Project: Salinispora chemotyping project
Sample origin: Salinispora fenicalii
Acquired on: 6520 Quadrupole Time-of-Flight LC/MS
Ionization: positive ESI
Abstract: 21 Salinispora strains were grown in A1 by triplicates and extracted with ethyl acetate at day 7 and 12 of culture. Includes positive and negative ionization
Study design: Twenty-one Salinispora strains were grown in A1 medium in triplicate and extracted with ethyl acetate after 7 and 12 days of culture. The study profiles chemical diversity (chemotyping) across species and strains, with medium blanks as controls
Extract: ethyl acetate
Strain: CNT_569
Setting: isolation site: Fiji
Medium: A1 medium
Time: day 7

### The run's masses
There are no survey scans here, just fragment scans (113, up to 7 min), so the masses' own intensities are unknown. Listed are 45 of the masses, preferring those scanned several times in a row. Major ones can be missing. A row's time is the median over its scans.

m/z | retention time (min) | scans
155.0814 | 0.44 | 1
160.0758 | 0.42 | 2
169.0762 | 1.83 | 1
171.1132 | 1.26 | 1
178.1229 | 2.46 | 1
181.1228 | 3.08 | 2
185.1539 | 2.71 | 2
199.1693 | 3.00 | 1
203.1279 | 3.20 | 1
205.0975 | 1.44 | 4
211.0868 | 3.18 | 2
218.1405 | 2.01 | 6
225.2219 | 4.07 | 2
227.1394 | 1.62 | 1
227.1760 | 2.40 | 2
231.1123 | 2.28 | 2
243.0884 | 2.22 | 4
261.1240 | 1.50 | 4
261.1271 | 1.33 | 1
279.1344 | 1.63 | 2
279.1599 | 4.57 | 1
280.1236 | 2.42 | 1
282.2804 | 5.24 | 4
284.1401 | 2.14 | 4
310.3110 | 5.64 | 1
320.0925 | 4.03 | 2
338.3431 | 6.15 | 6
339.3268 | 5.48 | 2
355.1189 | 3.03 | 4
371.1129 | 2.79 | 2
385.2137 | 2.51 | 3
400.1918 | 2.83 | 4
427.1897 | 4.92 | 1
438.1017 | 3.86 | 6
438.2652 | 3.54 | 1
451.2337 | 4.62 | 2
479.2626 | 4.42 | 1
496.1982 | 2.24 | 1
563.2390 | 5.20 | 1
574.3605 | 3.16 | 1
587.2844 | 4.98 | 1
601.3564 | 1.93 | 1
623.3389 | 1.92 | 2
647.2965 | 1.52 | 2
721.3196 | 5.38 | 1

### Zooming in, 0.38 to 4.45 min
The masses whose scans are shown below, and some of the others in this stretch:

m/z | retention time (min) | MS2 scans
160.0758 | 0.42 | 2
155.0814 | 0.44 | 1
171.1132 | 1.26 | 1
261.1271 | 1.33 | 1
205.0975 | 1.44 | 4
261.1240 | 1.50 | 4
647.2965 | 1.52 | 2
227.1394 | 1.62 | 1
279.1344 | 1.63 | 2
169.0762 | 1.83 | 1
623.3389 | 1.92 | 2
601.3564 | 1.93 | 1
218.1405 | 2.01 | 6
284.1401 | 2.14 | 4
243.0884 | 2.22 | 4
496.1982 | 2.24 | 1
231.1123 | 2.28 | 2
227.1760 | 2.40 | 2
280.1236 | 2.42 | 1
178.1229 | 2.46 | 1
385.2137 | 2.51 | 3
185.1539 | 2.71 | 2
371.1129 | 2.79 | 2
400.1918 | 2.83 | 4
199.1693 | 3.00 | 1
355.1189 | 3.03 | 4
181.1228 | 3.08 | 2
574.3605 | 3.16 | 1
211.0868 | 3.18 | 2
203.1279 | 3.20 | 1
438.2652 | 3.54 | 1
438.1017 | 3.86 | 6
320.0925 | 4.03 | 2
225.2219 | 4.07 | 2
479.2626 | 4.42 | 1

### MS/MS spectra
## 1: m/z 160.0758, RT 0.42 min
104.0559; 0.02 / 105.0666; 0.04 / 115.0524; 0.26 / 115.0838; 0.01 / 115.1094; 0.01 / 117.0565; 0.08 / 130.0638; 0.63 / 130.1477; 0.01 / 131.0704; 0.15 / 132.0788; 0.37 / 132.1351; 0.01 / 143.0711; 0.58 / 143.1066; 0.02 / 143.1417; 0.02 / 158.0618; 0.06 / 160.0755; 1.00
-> Mass differences fit CH2O to 130.0638. Best ion formula, uncertain: C10H10NO+. This scan alone may not settle the call.

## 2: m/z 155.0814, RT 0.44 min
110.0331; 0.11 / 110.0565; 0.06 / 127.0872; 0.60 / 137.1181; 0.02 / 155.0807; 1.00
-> Likely formula C7H10N2O2 ([M+H]+, ion C7H11N2O2+). Estimated probability 0.88.
Structure candidates for C7H10N2O2 [M+H]+, most likely first: 3-amino-6-(oxiran-2-ylidene)piperidin-2-one, NC1CCC(=C2CO2)NC1=O (0.26); 3-propylidenepiperazine-2,5-dione, CCC=C1NC(=O)CNC1=O (0.04); other (0.70)

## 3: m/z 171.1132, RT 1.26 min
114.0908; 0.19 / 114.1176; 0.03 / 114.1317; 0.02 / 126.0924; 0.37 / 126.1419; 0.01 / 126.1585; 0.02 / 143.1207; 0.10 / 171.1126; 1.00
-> Composition C8H15N2O2+; not identified further. This scan alone may not settle the call.

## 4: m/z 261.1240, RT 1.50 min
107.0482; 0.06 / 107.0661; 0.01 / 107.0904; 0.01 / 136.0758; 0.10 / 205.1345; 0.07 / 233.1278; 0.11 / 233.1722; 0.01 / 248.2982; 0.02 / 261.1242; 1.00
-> Fragment formulas: 233.1278 C13H17N2O2+, 205.1345 C12H17N2O+, 136.0758 C8H10NO+, 107.0482 C7H7O+. cyclo(tyrosyl-prolyl), O=C1NC(Cc2ccc(O)cc2)C(=O)N2CCCC12 or a close isomer (C14H16N2O3, [M+H]+). Estimated probability 0.97. Likely class: Carboxylic acids and derivatives.

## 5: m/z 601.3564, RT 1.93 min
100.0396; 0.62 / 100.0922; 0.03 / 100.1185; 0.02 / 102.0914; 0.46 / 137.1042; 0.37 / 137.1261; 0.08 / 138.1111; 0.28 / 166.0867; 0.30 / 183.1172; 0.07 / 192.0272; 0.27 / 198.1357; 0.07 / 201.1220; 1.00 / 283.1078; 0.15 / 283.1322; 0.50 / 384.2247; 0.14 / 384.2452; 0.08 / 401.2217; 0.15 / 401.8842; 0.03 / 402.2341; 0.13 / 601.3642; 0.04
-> [M+H]+ of C27H48N6O9: deferrioxamine E, O=C1CCC(O)=NCCCCCN(O)C(=O)CCC(O)=NCCCCCN(O)C(=O)CCC(O)=NCCCCCN1O. Estimated probability 0.91.
Structure candidates for C27H48N6O9 [M+H]+, most likely first: deferrioxamine E, O=C1CCC(O)=NCCCCCN(O)C(=O)CCC(O)=NCCCCCN(O)C(=O)CCC(O)=NCCCCCN1O (0.91); other (0.09)

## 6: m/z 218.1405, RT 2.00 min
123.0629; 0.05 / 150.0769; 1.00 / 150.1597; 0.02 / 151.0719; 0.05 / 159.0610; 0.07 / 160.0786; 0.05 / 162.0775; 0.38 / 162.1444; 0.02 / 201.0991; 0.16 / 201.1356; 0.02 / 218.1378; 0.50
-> Likely formula C11H15N5 ([M+H]+, ion C11H16N5+). Estimated probability 0.97.
Structure candidates for C11H15N5 [M+H]+, most likely first: 9-methyl-N-(3-methylbut-2-enyl)purin-6-amine, CC(C)=CCNc1ncnc2c1ncn2C (0.50); CC(C)=CCNc1ncnc2c1cnn2C (0.07); 7-methyl-N-(3-methylbut-2-enyl)purin-6-amine, CC(C)=CCNc1ncnc2ncn(C)c12 (0.07); other (0.36)

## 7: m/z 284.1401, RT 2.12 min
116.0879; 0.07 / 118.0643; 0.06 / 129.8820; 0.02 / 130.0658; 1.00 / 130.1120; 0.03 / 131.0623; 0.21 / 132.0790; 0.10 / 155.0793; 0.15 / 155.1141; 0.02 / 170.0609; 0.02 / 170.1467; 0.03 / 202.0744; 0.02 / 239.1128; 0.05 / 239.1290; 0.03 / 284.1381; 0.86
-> Peaks explained: 130.0658 C9H8N+, 118.0643 C8H8N+. [M+H]+, C16H17N3O2, O=C1NC(Cc2c[nH]c3ccccc23)C(=O)N2CCCC12, cyclo(L-Trp-L-Pro) [level 2]

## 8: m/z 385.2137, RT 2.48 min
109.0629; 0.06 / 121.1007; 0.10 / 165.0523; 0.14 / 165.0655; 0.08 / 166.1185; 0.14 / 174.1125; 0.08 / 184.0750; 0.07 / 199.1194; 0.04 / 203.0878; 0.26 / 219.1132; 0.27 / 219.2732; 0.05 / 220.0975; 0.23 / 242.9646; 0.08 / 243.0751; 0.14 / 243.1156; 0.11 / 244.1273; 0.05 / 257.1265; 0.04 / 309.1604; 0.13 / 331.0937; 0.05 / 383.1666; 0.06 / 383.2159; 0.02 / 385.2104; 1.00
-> Assigned ions: 309.1604 C19H21N2O2+, 243.0751 C13H11N2O3+, 220.0975 C12H14NO3+, 219.1132 C12H15N2O2+. Best ion formula, uncertain: C22H29N2O4+. Estimated probability 0.58.

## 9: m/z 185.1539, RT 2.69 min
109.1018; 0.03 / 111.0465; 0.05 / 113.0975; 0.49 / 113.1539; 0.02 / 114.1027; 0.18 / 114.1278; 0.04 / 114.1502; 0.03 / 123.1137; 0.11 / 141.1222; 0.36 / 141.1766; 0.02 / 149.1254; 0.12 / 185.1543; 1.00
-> Likely formula C11H20O2 ([M+H]+, ion C11H21O2+).

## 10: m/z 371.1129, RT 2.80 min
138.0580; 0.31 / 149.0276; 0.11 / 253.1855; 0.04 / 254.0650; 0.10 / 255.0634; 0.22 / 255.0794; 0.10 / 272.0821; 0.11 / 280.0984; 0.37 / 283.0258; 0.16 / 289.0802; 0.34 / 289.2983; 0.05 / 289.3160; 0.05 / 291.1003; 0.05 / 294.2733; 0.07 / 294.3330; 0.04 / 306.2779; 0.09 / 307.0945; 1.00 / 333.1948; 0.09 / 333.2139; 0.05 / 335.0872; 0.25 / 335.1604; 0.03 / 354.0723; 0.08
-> Mass differences fit CH2O2 + H2O to 307.0945. Best ion formula, uncertain: C20H19O7+.

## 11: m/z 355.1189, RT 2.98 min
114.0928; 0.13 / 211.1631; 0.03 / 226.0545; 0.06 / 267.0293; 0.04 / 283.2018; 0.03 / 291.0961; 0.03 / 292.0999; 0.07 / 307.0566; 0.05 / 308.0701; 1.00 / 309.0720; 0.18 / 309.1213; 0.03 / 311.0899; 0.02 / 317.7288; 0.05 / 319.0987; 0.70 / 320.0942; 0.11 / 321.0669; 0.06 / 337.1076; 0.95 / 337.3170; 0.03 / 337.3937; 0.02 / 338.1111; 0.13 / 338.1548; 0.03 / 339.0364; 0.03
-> Mass differences fit H2O to 337.1076. Composition C20H19O6+; not identified further. This scan alone may not settle the call.

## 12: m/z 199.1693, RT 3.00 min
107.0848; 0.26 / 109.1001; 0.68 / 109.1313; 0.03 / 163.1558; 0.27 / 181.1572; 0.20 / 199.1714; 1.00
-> Mass differences fit H2O to 181.1572. Formula: undetermined. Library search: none.

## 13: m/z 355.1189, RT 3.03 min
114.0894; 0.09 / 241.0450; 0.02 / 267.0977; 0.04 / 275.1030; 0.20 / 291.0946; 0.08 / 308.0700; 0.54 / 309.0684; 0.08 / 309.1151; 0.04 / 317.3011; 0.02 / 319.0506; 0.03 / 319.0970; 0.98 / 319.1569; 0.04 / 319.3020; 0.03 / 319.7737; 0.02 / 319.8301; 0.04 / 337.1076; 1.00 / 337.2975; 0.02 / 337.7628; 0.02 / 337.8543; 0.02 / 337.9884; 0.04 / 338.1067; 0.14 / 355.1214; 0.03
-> Mass differences fit H2O to 337.1076, 2 H2O to 319.0970. Likely formula C20H18O6 ([M+H]+, ion C20H19O6+). This scan alone may not settle the call. Estimated probability 0.75.

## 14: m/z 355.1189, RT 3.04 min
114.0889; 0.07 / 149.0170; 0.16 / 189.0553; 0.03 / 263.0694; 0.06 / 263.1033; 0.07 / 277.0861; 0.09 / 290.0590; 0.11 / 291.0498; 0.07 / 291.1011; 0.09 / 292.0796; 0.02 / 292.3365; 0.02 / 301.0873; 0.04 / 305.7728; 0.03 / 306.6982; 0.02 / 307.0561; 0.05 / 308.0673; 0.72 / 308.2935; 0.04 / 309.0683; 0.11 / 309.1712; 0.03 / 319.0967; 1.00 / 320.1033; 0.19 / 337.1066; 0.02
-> Mass differences fit 2 H2O to 319.0967. Likely formula C20H18O6 ([M+H]+, ion C20H19O6+). Estimated probability 0.80.

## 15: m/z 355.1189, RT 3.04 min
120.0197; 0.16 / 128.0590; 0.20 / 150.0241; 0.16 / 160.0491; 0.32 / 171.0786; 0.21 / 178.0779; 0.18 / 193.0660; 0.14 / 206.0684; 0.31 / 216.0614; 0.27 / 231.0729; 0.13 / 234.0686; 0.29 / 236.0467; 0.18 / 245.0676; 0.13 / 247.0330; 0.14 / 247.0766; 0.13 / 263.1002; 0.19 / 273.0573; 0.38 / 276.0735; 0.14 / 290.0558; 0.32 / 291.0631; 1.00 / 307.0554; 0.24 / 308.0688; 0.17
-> Mass differences fit C6H10O5 to 193.0660. Composition C20H19O6+; not identified further.

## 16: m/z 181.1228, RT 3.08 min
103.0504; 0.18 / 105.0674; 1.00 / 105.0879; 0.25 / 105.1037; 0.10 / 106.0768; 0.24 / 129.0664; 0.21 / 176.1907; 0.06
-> Likely formula C11H16O2 ([M+H]+, ion C11H17O2+). Some main peaks are unassigned, so the spectrum may be mixed.

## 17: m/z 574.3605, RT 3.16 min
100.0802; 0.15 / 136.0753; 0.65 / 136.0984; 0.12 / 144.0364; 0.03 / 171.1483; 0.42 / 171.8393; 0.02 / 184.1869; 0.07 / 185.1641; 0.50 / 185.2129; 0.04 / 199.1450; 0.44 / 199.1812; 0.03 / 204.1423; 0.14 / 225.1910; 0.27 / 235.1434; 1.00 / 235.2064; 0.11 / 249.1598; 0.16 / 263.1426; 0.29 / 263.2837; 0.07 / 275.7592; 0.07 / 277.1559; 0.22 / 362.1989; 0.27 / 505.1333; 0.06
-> Best ion formula, uncertain: C30H48N5O6+. Estimated probability 0.61.

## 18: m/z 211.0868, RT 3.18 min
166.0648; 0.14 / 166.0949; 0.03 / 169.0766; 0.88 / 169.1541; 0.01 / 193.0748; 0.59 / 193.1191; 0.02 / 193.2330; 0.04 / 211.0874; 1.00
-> Mass differences fit H2O to 193.0748, C2H2O to 169.0766, CH3NO to 166.0648. Fragment formulas: 193.0748 C13H9N2+, 169.0766 C11H9N2+. Likely 1-acetyl beta carboline, CC(=O)c1nccc2c1[nH]c1ccccc12 (C13H10N2O, [M+H]+). Estimated probability 0.73.
Structure candidates for C13H10N2O [M+H]+, most likely first: 1-acetyl beta carboline, CC(=O)c1nccc2c1[nH]c1ccccc12 (0.73); 1-(9H-pyrido[3,4-b]indol-4-yl)ethanone, CC(=O)c1cncc2[nH]c3ccccc3c12 (0.05); other (0.22)

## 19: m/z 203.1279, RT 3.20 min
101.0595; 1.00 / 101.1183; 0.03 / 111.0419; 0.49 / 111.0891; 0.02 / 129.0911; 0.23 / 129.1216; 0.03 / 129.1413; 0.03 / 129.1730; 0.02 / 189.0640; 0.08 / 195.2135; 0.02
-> [M+H]+ of C10H18O4; best candidate, uncertain: Diethyl adipate, CCOC(=O)CCCCC(=O)OCC. This scan alone may not settle the call. Estimated probability 0.53.
Structure candidates for C10H18O4 [M+H]+, most likely first: Diethyl adipate, CCOC(=O)CCCCC(=O)OCC (0.53); other (0.47)

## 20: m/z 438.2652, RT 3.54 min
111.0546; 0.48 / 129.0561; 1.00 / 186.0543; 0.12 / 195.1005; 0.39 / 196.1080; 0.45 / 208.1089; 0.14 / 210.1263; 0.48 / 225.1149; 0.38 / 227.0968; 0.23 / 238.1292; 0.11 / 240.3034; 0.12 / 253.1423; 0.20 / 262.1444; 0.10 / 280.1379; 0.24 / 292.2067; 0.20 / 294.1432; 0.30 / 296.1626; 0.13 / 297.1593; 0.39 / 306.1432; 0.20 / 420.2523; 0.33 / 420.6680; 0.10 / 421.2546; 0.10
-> Mass differences fit H2O to 420.2523, C6H10O4 to 292.2067. Fragments with one fitting formula: 111.0546 C5H7N2O+. Formula: undetermined. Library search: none.

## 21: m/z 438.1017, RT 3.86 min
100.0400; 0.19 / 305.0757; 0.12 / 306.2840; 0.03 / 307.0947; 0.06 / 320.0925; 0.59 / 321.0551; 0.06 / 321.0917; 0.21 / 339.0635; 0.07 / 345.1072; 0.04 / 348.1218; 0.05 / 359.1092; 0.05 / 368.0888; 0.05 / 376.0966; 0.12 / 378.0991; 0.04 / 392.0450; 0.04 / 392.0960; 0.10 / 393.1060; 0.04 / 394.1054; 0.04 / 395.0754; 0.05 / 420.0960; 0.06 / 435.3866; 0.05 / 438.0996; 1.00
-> Mass differences fit CH2O2 to 392.0960. Fragments with one fitting formula: 100.0400 C4H6NO2+. Formula: undetermined. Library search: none.

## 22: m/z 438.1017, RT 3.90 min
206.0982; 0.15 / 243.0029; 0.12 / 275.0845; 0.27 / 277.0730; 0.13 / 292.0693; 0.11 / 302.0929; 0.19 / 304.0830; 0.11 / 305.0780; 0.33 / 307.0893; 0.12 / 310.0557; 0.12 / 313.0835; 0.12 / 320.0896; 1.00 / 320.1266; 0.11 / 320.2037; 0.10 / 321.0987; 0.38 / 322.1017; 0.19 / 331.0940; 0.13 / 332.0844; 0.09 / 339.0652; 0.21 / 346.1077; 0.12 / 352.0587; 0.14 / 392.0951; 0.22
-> Mass differences fit CH2O2 to 392.0951. Ranked ion formulas (unconfirmed): C15H24N3O8S2+ 0.27. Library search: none.

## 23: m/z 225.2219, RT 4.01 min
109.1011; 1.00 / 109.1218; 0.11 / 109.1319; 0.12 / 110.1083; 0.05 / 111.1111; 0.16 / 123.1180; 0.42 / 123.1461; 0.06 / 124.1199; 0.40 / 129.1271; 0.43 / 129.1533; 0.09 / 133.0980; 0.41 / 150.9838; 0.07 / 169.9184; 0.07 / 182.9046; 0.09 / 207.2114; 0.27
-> Composition C15H29O+; not identified further. Estimated probability 0.98.

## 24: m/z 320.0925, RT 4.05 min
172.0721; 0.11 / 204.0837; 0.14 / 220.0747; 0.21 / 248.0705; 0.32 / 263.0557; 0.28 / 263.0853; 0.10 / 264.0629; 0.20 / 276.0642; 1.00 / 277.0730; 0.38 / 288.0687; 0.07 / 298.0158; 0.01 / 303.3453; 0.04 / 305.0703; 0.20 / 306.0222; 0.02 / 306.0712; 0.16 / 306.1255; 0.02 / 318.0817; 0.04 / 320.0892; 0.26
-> Composition C19H14NO4+; not identified further. This scan alone may not settle the call. Estimated probability 0.96.

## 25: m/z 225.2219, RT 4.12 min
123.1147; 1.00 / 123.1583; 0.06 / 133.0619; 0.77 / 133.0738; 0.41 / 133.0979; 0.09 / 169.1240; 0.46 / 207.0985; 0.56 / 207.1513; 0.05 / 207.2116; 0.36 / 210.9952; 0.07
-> Best ion formula, uncertain: C15H29O+. Some main peaks are unassigned, so the spectrum may be mixed.

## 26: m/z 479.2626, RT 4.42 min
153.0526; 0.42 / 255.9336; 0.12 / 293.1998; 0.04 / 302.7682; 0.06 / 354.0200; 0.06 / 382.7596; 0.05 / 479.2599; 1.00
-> Best ion formula, uncertain: C24H40NaO8+. Estimated probability 0.74.

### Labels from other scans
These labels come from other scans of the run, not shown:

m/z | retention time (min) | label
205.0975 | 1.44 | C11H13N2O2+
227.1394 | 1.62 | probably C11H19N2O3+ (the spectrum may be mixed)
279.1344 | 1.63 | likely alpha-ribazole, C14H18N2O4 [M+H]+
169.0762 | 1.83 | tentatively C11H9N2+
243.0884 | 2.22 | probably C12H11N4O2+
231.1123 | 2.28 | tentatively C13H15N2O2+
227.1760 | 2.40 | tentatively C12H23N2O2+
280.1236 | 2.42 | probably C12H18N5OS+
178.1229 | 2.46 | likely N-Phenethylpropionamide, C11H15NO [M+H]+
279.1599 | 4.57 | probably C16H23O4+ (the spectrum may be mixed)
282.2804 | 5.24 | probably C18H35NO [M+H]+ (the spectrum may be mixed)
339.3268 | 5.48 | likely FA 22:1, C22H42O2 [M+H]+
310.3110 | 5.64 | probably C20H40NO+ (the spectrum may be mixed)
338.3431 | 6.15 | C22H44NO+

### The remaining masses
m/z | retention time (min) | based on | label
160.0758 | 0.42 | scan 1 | tentatively C10H10NO+
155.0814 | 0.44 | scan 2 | probably C7H10N2O2 [M+H]+
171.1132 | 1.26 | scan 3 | probably C8H15N2O2+
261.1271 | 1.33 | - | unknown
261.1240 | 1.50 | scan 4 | cyclo(tyrosyl-prolyl) or an isomer, C14H16N2O3 [M+H]+
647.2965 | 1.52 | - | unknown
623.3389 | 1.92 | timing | probably [M+Na]+ of the molecule that gives 601.3564 (deferrioxamine E)
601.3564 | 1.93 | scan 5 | deferrioxamine E, C27H48N6O9 [M+H]+
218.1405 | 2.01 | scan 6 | probably C11H15N5 [M+H]+
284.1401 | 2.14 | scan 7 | putatively cyclo(L-Trp-L-Pro), C16H17N3O2 [M+H]+
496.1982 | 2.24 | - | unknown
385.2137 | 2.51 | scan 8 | tentatively C22H29N2O4+
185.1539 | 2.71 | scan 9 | probably C11H20O2 [M+H]+
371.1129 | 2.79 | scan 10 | tentatively C20H19O7+
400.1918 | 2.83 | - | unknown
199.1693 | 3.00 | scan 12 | unknown
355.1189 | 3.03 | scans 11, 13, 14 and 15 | probably C20H18O6 [M+H]+
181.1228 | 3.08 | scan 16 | probably C11H16O2 [M+H]+ (the spectrum may be mixed)
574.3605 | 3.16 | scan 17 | tentatively C30H48N5O6+
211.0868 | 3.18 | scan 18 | likely 1-acetyl beta carboline, C13H10N2O [M+H]+
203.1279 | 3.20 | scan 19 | tentatively Diethyl adipate, C10H18O4 [M+H]+, usually a lab contaminant
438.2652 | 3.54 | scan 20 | unknown
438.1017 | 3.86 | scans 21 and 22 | unknown
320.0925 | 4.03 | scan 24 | probably C19H14NO4+
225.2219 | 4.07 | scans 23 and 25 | C15H29O+
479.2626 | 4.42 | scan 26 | tentatively C24H40NaO8+
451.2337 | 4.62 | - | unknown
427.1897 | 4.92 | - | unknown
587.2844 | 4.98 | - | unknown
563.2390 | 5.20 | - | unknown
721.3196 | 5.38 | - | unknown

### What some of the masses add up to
- At 1.93 min, 2 masses probably come from one molecule, deferrioxamine E (C27H48N6O9): 601.3564 [M+H]+ and 623.3389 [M+Na]+.